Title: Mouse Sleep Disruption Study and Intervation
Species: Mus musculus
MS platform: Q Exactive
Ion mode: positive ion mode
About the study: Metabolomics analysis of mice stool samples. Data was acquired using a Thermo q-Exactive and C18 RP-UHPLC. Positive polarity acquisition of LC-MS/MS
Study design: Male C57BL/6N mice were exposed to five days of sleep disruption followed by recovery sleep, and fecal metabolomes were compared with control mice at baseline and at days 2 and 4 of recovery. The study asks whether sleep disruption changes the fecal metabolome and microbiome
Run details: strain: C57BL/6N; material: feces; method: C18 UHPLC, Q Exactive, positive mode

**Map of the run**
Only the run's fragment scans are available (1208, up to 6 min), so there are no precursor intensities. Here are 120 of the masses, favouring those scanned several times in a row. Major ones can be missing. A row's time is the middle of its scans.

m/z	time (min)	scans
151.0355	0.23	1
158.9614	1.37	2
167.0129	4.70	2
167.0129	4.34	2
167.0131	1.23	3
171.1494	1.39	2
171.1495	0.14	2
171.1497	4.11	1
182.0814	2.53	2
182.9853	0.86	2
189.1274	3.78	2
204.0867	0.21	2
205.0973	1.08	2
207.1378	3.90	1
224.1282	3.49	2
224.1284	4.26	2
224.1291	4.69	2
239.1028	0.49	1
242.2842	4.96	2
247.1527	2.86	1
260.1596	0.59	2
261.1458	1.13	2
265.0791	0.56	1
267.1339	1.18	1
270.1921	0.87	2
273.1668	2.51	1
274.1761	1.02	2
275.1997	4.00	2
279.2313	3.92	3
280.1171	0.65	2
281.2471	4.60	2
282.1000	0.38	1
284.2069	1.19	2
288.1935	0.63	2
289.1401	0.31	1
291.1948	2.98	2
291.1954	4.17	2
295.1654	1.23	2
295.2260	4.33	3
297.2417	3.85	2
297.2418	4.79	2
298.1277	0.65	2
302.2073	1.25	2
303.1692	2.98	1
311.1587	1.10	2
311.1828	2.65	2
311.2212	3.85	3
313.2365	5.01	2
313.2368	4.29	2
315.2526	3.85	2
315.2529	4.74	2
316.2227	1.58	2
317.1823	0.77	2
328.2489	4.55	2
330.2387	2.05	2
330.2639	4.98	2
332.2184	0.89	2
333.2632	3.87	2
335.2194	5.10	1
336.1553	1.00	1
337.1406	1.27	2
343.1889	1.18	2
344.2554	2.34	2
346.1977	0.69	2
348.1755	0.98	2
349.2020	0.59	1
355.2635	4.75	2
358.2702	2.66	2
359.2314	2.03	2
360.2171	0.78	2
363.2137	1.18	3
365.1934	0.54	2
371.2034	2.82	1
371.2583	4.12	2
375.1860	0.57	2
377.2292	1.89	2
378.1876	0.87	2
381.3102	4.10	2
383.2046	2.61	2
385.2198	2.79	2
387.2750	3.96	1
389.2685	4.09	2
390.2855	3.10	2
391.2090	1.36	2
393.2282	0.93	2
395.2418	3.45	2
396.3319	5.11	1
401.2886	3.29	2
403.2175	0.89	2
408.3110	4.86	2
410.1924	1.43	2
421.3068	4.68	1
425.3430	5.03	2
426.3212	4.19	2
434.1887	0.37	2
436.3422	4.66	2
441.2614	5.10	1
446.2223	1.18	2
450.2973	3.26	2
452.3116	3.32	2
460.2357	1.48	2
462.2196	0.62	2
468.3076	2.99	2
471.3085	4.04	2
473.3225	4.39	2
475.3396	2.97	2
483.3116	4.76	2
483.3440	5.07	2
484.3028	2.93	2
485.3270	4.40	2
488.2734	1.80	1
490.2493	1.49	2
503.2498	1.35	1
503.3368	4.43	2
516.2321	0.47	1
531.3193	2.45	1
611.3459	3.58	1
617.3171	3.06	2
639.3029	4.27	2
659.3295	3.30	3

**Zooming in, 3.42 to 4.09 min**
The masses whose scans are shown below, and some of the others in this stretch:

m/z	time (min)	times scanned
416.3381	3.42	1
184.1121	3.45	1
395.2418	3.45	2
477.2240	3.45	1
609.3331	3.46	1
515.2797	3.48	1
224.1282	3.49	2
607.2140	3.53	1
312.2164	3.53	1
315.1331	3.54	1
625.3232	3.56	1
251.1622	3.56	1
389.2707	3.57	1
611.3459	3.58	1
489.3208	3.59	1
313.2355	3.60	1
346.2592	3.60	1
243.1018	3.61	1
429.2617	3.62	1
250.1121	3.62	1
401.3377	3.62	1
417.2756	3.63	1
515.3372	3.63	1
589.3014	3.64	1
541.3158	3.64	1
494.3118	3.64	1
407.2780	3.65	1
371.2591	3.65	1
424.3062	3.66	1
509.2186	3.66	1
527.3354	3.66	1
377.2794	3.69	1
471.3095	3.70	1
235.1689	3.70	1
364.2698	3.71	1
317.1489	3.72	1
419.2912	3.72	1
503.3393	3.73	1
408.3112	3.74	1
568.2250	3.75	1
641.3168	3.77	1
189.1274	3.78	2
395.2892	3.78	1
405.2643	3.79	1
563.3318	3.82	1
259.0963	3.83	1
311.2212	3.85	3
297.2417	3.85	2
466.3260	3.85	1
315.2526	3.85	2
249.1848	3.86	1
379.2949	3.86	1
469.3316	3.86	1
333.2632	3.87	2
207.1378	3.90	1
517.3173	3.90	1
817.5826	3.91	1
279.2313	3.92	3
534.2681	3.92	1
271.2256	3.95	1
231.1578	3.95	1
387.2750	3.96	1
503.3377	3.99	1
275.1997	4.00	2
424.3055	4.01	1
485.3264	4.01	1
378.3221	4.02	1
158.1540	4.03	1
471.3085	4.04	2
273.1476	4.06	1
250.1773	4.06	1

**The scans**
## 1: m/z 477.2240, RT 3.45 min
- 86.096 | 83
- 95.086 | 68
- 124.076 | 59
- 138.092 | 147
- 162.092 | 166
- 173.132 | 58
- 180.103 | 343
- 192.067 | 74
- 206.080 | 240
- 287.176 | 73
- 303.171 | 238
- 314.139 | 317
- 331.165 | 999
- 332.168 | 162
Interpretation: Precursor loses C6H10O4 to 331.165. Low-mass fragments fit 173.132 C13H17+, 138.092 C8H12NO+, 95.086 C7H11+, 86.096 C5H12N+. Ranked ion formulas (unconfirmed): C24H33N2O8+, score 0.17. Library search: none.

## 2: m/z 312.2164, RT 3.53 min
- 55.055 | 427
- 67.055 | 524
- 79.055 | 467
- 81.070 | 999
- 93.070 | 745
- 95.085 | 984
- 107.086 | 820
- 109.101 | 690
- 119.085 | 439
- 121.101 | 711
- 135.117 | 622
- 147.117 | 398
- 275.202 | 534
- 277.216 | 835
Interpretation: Best ion formula, uncertain: C17H30NO4+. (p = 0.80).
Peak formulas, by exact mass: 55.055 C4H7+; 67.055 C5H7+; 79.055 C6H7+; 81.070 C6H9+; 93.070 C7H9+; 95.085 C7H11+; 107.086 C8H11+; 109.101 C8H13+; 119.085 C9H11+; 121.101 C9H13+; 135.117 C10H15+; 147.117 C11H15+

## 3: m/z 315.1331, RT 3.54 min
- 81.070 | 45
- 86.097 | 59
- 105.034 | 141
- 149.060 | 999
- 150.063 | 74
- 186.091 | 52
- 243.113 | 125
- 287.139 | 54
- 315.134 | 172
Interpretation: Ion C17H19N2O4+, likely [M+H]+ of C17H18N2O4; structure open. (p = 0.75).
Peak formulas, by exact mass: 81.070 C6H9+; 86.097 C5H12N+; 105.034 C7H5O+; 149.060 C9H9O2+; 186.091 C12H12NO+; 243.113 C14H15N2O2+ loss of C3H4O2; 287.139 C16H19N2O3+ loss of CO; 315.134 C17H19N2O4+ (precursor)

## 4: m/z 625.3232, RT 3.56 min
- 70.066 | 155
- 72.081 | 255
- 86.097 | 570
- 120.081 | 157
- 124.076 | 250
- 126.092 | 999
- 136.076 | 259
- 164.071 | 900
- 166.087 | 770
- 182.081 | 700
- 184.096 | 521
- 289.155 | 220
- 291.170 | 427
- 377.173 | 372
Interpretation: Best ion formula, uncertain: C33H45N4O8+. (p = 0.74).
Peak formulas, by exact mass: 70.066 C4H8N+; 72.081 C4H10N+; 86.097 C5H12N+; 120.081 C8H10N+; 124.076 C7H10NO+; 126.092 C7H12NO+; 136.076 C8H10NO+; 164.071 C9H10NO2+; 166.087 C9H12NO2+; 182.081 C9H12NO3+; 184.096 C9H14NO3+; 289.155 C16H21N2O3+; 291.170 C16H23N2O3+; 377.173 C19H25N2O6+

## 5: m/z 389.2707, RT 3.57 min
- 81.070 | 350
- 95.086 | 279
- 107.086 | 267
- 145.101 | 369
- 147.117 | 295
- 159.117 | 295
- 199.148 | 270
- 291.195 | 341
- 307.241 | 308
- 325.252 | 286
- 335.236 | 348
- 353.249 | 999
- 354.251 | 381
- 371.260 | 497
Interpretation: Best ion formula, uncertain: C24H37O4+. (p = 0.84).
Peak formulas, by exact mass: 81.070 C6H9+; 95.086 C7H11+; 107.086 C8H11+; 145.101 C11H13+; 147.117 C11H15+; 159.117 C12H15+; 199.148 C15H19+; 291.195 C18H27O3+ loss of C6H10O; 307.241 C23H31+; 325.252 C23H33O+ loss of CH2O2 + H2O; 335.236 C24H31O+ loss of 3 H2O; 353.249 C24H33O2+ loss of 2 H2O; 371.260 C24H35O3+ loss of H2O

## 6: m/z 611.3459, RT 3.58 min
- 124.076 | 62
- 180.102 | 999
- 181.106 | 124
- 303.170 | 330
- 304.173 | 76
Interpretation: Best ion formula, uncertain: C33H47N4O7+. (p = 0.88).
Peak formulas, by exact mass: 124.076 C7H10NO+; 180.102 C10H14NO2+; 303.170 C17H23N2O3+

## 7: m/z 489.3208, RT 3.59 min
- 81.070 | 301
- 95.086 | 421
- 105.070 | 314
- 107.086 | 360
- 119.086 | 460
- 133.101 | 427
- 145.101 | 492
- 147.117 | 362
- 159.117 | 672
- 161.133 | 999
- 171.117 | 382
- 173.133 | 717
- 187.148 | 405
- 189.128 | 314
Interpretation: Ion C29H45O6+, likely [M+H]+ of C29H44O6; structure open. (p = 0.82).
Peak formulas, by exact mass: 81.070 C6H9+; 95.086 C7H11+; 105.070 C8H9+; 107.086 C8H11+; 119.086 C9H11+; 133.101 C10H13+; 145.101 C11H13+; 147.117 C11H15+; 159.117 C12H15+; 161.133 C12H17+; 171.117 C13H15+; 173.133 C13H17+; 187.148 C14H19+; 189.128 C13H17O+
Candidates for C29H44O6 [M+H]+, with the chance of each: CC1(C)CCC2(C(=O)O)CCC3=C(CCC4C3(C)CCC3C4(C)CC(O)C(O)C3(C)C(=O)O)C2C1 29%; none of these 71%

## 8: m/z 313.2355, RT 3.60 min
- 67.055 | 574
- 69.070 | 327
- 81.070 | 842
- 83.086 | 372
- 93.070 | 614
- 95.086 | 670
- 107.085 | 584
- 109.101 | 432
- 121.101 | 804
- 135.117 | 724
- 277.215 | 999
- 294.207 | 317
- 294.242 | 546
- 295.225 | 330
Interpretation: Ion formula C18H33O4+; adduct and structure open. (p = 1.00).
Peak formulas, by exact mass: 67.055 C5H7+; 69.070 C5H9+; 81.070 C6H9+; 83.086 C6H11+; 93.070 C7H9+; 95.086 C7H11+; 107.085 C8H11+; 109.101 C8H13+; 121.101 C9H13+; 135.117 C10H15+; 277.215 C18H29O2+ loss of 2 H2O

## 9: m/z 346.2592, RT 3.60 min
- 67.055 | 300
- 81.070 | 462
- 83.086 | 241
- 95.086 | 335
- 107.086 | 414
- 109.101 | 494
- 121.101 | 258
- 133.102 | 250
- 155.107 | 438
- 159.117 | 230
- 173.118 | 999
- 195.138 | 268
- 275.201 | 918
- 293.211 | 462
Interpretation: Ion C18H36NO5+, likely [M+NH4]+ of C18H32O5; structure open. (p = 0.98). Likely class: Fatty Acyls.
Peak formulas, by exact mass: 67.055 C5H7+; 81.070 C6H9+; 83.086 C6H11+; 95.086 C7H11+; 107.086 C8H11+; 109.101 C8H13+; 121.101 C9H13+; 133.102 C10H13+; 155.107 C9H15O2+; 159.117 C12H15+; 173.118 C9H17O3+; 275.201 C18H27O2+; 293.211 C18H29O3+ loss of 2 H2O + NH3

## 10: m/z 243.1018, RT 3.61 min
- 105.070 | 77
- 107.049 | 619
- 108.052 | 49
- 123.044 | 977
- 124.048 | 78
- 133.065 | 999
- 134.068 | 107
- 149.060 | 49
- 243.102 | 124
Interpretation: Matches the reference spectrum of Equol. Formula C15H14O3, ion [M+H]+, structure Oc1ccc(C2COc3cc(O)ccc3C2)cc1.
Peak formulas, by exact mass: 105.070 C8H9+; 107.049 C7H7O+ hydroxybenzyl; 123.044 C7H7O2+; 133.065 C9H9O+; 149.060 C9H9O2+ from *C1COc2cc(O)ccc2C1; 243.102 C15H15O3+ (precursor)

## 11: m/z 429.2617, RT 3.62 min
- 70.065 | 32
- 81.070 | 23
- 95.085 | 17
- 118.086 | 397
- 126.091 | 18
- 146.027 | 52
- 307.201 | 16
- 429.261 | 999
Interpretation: Low-mass fragments fit 118.086 C5H12NO2+, 81.070 C6H9+, 70.065 C4H8N+. Formula: undetermined. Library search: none.

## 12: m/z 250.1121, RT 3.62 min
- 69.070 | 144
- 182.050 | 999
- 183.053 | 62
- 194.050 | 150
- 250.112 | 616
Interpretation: Tentatively N-(3-methylbut-2-enyl)-2-methylsulfanyl-7H-purin-6-amine, CSc1nc(NCC=C(C)C)c2[nH]cnc2n1 (C11H15N5S, [M+H]+). (p = 0.62).
Peak formulas, by exact mass: 69.070 C5H9+; 182.050 C6H8N5S+ loss of C5H8; 194.050 C7H8N5S+ loss of C4H8; 250.112 C11H16N5S+ (precursor)
Candidates for C11H15N5S [M+H]+, with the chance of each: N-(3-methylbut-2-enyl)-2-methylsulfanyl-7H-purin-6-amine, CSc1nc(NCC=C(C)C)c2[nH]cnc2n1 62%; none of these 38%

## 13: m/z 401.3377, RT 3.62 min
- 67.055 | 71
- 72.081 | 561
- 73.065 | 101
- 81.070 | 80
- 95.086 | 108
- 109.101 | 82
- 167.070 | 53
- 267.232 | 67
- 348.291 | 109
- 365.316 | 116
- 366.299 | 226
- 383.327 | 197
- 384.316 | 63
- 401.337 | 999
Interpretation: Ion C22H45N2O4+, likely [M+H]+ of C22H44N2O4; structure open. (p = 0.96).
Peak formulas, by exact mass: 67.055 C5H7+; 72.081 C4H10N+; 73.065 C4H9O+; 81.070 C6H9+; 95.086 C7H11+; 109.101 C8H13+; 167.070 C9H11O3+; 267.232 C17H31O2+; 348.291 C22H38NO2+ loss of 2 H2O + NH3; 365.316 C22H41N2O2+ loss of 2 H2O; 366.299 C22H40NO3+ loss of H2O + NH3; 383.327 C22H43N2O3+ loss of H2O; 401.337 C22H45N2O4+ (precursor)

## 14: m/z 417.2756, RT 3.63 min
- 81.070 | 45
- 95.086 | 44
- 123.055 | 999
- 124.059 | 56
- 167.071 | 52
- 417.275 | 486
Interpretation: Low-mass fragments fit 123.055 C6H7N2O+. Ranked ion formulas (unconfirmed): C24H37N2O4+, score 0.39. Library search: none.

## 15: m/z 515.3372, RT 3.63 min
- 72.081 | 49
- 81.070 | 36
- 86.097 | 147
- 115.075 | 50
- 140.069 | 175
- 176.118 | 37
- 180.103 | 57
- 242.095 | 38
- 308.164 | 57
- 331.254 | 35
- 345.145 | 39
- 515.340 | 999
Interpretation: Low-mass fragments fit 86.097 C5H12N+, 81.070 C6H9+, 72.081 C4H10N+. Often a marker: 86.097 (leucine or isoleucine immonium); isomers are possible. Formula: undetermined. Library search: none.

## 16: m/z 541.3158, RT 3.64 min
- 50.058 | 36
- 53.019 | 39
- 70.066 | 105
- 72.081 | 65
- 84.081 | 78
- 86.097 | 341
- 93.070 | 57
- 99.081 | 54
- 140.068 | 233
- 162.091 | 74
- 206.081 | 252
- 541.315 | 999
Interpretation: Low-mass fragments fit 99.081 C6H11O+, 93.070 C7H9+, 86.097 C5H12N+, 84.081 C5H10N+, 72.081 C4H10N+, 70.066 C4H8N+. Often a marker: 86.097 (leucine or isoleucine immonium), 84.081 (lysine or pipecolate immonium), 70.066 (proline immonium); isomers are possible. Formula: undetermined. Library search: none.

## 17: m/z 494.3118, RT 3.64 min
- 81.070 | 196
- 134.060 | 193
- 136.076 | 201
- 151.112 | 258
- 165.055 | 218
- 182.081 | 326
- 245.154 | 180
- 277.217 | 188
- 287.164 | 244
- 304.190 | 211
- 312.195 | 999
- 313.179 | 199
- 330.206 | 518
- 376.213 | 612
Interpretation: Ion C27H44NO7+, likely [M+H]+ of C27H43NO7; structure open. (p = 0.72).
Peak formulas, by exact mass: 81.070 C6H9+; 134.060 C8H8NO+; 136.076 C8H10NO+; 151.112 C10H15O+; 165.055 C9H9O3+; 182.081 C9H12NO3+; 245.154 C16H21O2+; 277.217 C18H29O2+; 287.164 C18H23O3+; 304.190 C18H26NO3+; 330.206 C20H28NO3+; 376.213 C21H30NO5+

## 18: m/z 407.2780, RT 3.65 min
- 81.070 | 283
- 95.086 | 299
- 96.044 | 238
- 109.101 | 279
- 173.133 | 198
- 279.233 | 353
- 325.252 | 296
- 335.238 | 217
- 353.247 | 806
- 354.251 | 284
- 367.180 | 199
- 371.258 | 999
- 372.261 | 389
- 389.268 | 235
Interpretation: Ion C24H39O5+, likely [M+H]+ of C24H38O5; structure open. (p = 0.86). Likely class: Steroids and steroid derivatives.
Peak formulas, by exact mass: 81.070 C6H9+; 95.086 C7H11+; 109.101 C8H13+; 173.133 C13H17+; 279.233 C18H31O2+; 325.252 C23H33O+; 335.238 C24H31O+; 353.247 C24H33O2+ loss of 3 H2O; 371.258 C24H35O3+ loss of 2 H2O; 389.268 C24H37O4+ loss of H2O
Candidates for C24H38O5 [M+H]+, with the chance of each: 7-Ketodeoxycholic acid, CC(CCC(=O)O)C1CCC2C3C(=O)CC4CC(O)CCC4(C)C3CC(O)C12C 17%; 3alpha,12beta-Dihydroxy-11-oxo-5beta-cholan-24-oic Acid, CC(CCC(=O)O)C1CCC2C3CCC4CC(O)CCC4(C)C3C(=O)C(O)C12C 9%; 3alpha,9alpha-Dihydroxy-11-oxo-5beta-cholan-24-oic Acid, CC(CCC(=O)O)C1CCC2C3CCC4CC(O)CCC4(C)C3(O)C(=O)CC12C 6%; CC(CCC(=O)O)C1CCC2C(CC=O)C(C3(C)CCC(O)CC3=O)CCC12C 3%; CC(CCC(=O)O)C1CCC2C3C(O)C(=O)C4CC(O)CCC4(C)C3CCC12C 3%; none of these 62%

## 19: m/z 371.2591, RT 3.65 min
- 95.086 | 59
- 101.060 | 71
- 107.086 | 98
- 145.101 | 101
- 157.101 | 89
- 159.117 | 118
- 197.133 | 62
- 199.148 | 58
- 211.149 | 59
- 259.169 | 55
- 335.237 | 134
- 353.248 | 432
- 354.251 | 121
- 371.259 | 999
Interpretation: Ion formula C24H35O3+; adduct and structure open. (p = 1.00).
Peak formulas, by exact mass: 95.086 C7H11+; 101.060 C5H9O2+; 107.086 C8H11+; 145.101 C11H13+; 157.101 C12H13+; 159.117 C12H15+; 197.133 C15H17+; 199.148 C15H19+; 211.149 C16H19+; 259.169 C17H23O2+; 335.237 C24H31O+ loss of 2 H2O; 353.248 C24H33O2+ loss of H2O; 371.259 C24H35O3+ (precursor)

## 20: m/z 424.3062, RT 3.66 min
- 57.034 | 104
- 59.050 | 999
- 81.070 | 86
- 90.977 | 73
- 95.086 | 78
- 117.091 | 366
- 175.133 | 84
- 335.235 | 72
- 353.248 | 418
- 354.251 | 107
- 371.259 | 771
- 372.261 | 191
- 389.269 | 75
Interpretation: Elutes with scan 18, and the two masses fit one molecule, C24H38O5, as [M+H]+ there and [M+NH4]+ here. So this ion is probably C24H42NO5+.
Peak formulas, by exact mass: 57.034 C3H5O+; 59.050 C3H7O+; 81.070 C6H9+; 95.086 C7H11+; 117.091 C6H13O2+; 175.133 C9H19O3+; 353.248 C24H33O2+; 371.259 C24H35O3+ loss of 2 H2O + NH3; 389.269 C24H37O4+ loss of H2O + NH3
Candidates for C24H38O5 [M+NH4]+, with the chance of each: 7-Ketodeoxycholic acid, CC(CCC(=O)O)C1CCC2C3C(=O)CC4CC(O)CCC4(C)C3CC(O)C12C 14%; CC(CCC(=O)O)C1CCC2C3C(O)CC4CC(O)CCC4(C)C3C(=O)CC12C 4%; CC(CCC(=O)O)C1CCC2C3C(O)C(=O)C4CC(O)CCC4(C)C3CCC12C 3%; none of these 79%

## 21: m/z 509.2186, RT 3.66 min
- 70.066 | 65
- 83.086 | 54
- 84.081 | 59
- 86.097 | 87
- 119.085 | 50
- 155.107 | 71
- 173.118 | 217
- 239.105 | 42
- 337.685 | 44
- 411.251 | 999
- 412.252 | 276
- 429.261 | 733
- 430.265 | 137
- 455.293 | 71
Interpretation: Ion C24H38NaO8S+, likely [M+Na]+ of C24H38O8S; structure open. (p = 0.95).
Peak formulas, by exact mass: 83.086 C6H11+; 119.085 C9H11+; 155.107 C9H15O2+; 173.118 C9H17O3+; 239.105 C14H16NaO2+; 411.251 C24H36NaO4+ loss of H2O4S; 429.261 C24H38NaO5+ loss of SO3
Candidates for C24H38O8S [M+Na]+, with the chance of each: CC(CCC(=O)O)C1CCC2C3C(O)CC4CC(OS(=O)(=O)O)CCC4(C)C3CC(=O)C12C (in silico) 13%; CC(CCC(=O)O)C1CCC2C3C(OS(=O)(=O)O)CC4CC(=O)CCC4(C)C3CC(O)C12C 13%; CC(CCC(=O)O)C1CCC2C3C(=O)CC4CC(O)CCC4(C)C3CC(OS(=O)(=O)O)C12C (in silico) 3%; none of these 71%

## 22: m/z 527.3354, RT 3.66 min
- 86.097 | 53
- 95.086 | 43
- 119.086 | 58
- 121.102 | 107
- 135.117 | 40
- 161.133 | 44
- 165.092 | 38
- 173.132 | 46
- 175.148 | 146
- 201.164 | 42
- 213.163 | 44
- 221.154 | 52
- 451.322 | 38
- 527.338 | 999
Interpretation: Low-mass fragments fit 173.132 C13H17+, 165.092 C10H13O2+, 161.133 C12H17+, 135.117 C10H15+, 121.102 C9H13+, 119.086 C9H11+, 95.086 C7H11+, 86.097 C5H12N+. Often a marker: 86.097 (leucine or isoleucine immonium); isomers are possible. Formula: undetermined. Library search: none.

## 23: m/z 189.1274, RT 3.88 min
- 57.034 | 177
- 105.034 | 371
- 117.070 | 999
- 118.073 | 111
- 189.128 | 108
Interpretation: Ion formula C13H17O+; adduct and structure open. (p = 1.00).
Peak formulas, by exact mass: 57.034 C3H5O+; 105.034 C7H5O+ loss of C6H12; 117.070 C9H9+ loss of C4H8O; 189.128 C13H17O+ (precursor)

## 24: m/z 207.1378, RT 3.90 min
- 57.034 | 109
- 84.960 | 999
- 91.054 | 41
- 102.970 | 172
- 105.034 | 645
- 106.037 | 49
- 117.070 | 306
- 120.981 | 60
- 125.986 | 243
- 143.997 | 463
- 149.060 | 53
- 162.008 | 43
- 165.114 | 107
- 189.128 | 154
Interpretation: Ion C13H19O2+, likely [M+H]+ of C13H18O2; structure open. Much of the strong signal is not assigned to this ion.

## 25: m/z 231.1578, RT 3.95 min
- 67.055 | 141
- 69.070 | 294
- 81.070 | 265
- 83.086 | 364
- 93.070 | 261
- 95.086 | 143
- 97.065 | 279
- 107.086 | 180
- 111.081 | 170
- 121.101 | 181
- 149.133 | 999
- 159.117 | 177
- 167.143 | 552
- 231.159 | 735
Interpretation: Ion C12H23O4+, likely [M+H]+ of C12H22O4; structure open. (p = 0.98).
Peak formulas, by exact mass: 67.055 C5H7+; 69.070 C5H9+; 81.070 C6H9+; 83.086 C6H11+; 93.070 C7H9+; 95.086 C7H11+; 97.065 C6H9O+; 107.086 C8H11+; 111.081 C7H11O+; 121.101 C9H13+; 149.133 C11H17+; 159.117 C12H15+; 167.143 C11H19O+ loss of CH2O2 + H2O; 231.159 C12H23O4+ (precursor)
Candidates for C12H22O4 [M+H]+, with the chance of each: Dodecanedioic acid, O=C(O)CCCCCCCCCCC(=O)O 40%; none of these 60%

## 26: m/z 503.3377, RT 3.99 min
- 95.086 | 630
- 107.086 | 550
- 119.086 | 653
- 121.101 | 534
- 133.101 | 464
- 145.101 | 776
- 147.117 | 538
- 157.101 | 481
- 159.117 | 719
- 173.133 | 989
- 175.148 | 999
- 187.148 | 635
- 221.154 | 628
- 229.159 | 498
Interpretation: Level 3: C30H46O6 | [M+H]+ | ilexgeninA or isomer | CC1CCC2(C(=O)O)CCC3(C)C(=CCC4C5(C)CCC(O)C(C)(C(=O)O)C5CCC43C)C2C1(C)O.
Peak formulas, by exact mass: 95.086 C7H11+; 107.086 C8H11+; 119.086 C9H11+; 121.101 C9H13+; 133.101 C10H13+; 145.101 C11H13+; 147.117 C11H15+; 157.101 C12H13+; 159.117 C12H15+; 173.133 C13H17+; 175.148 C13H19+; 187.148 C14H19+; 221.154 C14H21O2+

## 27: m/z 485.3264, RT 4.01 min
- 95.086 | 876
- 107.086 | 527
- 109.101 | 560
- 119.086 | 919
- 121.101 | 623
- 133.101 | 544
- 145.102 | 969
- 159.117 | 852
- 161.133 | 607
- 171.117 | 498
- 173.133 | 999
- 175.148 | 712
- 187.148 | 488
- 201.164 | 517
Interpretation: Elutes with scan 26, and together they fit one molecule, C30H46O6, as [M+H]+ there and [M+H-H2O]+ here. So this ion is probably C30H45O5+.
Peak formulas, by exact mass: 95.086 C7H11+; 107.086 C8H11+; 109.101 C8H13+; 119.086 C9H11+; 121.101 C9H13+; 133.101 C10H13+; 145.102 C11H13+; 159.117 C12H15+; 161.133 C12H17+; 171.117 C13H15+; 173.133 C13H17+; 175.148 C13H19+; 187.148 C14H19+; 201.164 C15H21+

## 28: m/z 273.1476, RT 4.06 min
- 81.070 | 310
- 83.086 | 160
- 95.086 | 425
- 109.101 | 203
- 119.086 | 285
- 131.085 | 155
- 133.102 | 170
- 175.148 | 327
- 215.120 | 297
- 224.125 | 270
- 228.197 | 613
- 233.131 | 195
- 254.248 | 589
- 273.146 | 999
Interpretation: Low-mass fragments fit 133.102 C10H13+, 131.085 C10H11+, 119.086 C9H11+, 109.101 C8H13+, 95.086 C7H11+, 83.086 C6H11+, 81.070 C6H9+. Formula: undetermined. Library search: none.

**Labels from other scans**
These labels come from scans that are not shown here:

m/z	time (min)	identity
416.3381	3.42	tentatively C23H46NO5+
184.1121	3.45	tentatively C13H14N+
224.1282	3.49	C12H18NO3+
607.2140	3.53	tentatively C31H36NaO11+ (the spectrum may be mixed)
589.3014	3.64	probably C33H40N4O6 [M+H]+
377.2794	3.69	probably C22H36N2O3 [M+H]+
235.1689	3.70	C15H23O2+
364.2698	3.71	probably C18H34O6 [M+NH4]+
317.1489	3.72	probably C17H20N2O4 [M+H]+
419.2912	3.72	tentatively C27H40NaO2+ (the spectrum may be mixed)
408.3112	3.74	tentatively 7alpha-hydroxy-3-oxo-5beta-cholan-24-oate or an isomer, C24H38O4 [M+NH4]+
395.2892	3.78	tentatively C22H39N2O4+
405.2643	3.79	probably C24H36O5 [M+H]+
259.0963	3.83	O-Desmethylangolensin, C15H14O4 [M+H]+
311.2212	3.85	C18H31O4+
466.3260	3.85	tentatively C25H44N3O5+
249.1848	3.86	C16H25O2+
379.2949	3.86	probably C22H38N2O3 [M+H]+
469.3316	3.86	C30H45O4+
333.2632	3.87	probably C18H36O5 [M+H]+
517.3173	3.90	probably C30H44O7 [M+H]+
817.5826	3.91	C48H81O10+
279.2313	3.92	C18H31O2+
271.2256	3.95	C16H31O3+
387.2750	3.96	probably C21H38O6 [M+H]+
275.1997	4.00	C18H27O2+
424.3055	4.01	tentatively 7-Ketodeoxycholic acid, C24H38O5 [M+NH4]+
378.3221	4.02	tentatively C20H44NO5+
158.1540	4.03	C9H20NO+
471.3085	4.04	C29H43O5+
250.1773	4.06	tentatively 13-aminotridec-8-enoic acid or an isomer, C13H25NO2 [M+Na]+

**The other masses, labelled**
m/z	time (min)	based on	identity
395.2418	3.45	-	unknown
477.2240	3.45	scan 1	unknown
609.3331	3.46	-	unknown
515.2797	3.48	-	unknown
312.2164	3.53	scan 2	tentatively C17H30NO4+
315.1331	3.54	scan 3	probably C17H18N2O4 [M+H]+
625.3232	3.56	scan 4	tentatively C33H45N4O8+
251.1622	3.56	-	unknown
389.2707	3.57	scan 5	tentatively C24H37O4+
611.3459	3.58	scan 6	tentatively C33H47N4O7+
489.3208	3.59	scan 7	probably C29H44O6 [M+H]+
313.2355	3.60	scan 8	C18H33O4+
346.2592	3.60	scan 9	probably C18H32O5 [M+NH4]+
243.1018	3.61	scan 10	putatively Equol, C15H14O3 [M+H]+
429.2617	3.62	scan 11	unknown
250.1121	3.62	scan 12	tentatively N-(3-methylbut-2-enyl)-2-methylsulfanyl-7H-purin-6-amine, C11H15N5S [M+H]+
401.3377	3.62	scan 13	probably C22H44N2O4 [M+H]+
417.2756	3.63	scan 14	unknown
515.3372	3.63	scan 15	unknown
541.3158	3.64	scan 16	unknown
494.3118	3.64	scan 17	probably C27H43NO7 [M+H]+
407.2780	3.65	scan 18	probably C24H38O5 [M+H]+
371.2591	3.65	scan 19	C24H35O3+
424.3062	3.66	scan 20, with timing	probably [M+NH4]+ of the molecule that gives 407.2780 (C24H38O5)
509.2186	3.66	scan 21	probably C24H38O8S [M+Na]+
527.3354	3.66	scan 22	unknown
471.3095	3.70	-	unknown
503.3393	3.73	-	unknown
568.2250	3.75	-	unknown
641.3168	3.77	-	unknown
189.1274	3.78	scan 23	C13H17O+
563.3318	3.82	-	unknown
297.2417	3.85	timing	probably [M+H-2H2O]+ of the molecule that gives 333.2632 (C18H36O5)
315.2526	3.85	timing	probably [M+H-H2O]+ of the molecule that gives 333.2632 (C18H36O5)
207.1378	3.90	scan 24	probably C13H18O2 [M+H]+ (the spectrum may be mixed)
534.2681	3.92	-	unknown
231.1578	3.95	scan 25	probably C12H22O4 [M+H]+
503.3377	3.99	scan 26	tentatively ilexgeninA or an isomer, C30H46O6 [M+H]+
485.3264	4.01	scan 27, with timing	probably [M+H-H2O]+ of the molecule that gives 503.3377 (tentatively ilexgeninA or an isomer)
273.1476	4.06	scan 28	unknown

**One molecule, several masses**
- At 3.65 min, 2 masses probably come from one molecule, C24H38O5: 407.2780 [M+H]+ and 424.3062 [M+NH4]+.
- At 3.87 min, 3 masses probably come from one molecule, C18H36O5: 333.2632 [M+H]+, 315.2526 [M+H-H2O]+ and 297.2417 [M+H-2H2O]+.
- At 3.99 min, 2 masses probably come from one molecule, tentatively ilexgeninA or an isomer (C30H46O6): 503.3377 [M+H]+ and 485.3264 [M+H-H2O]+.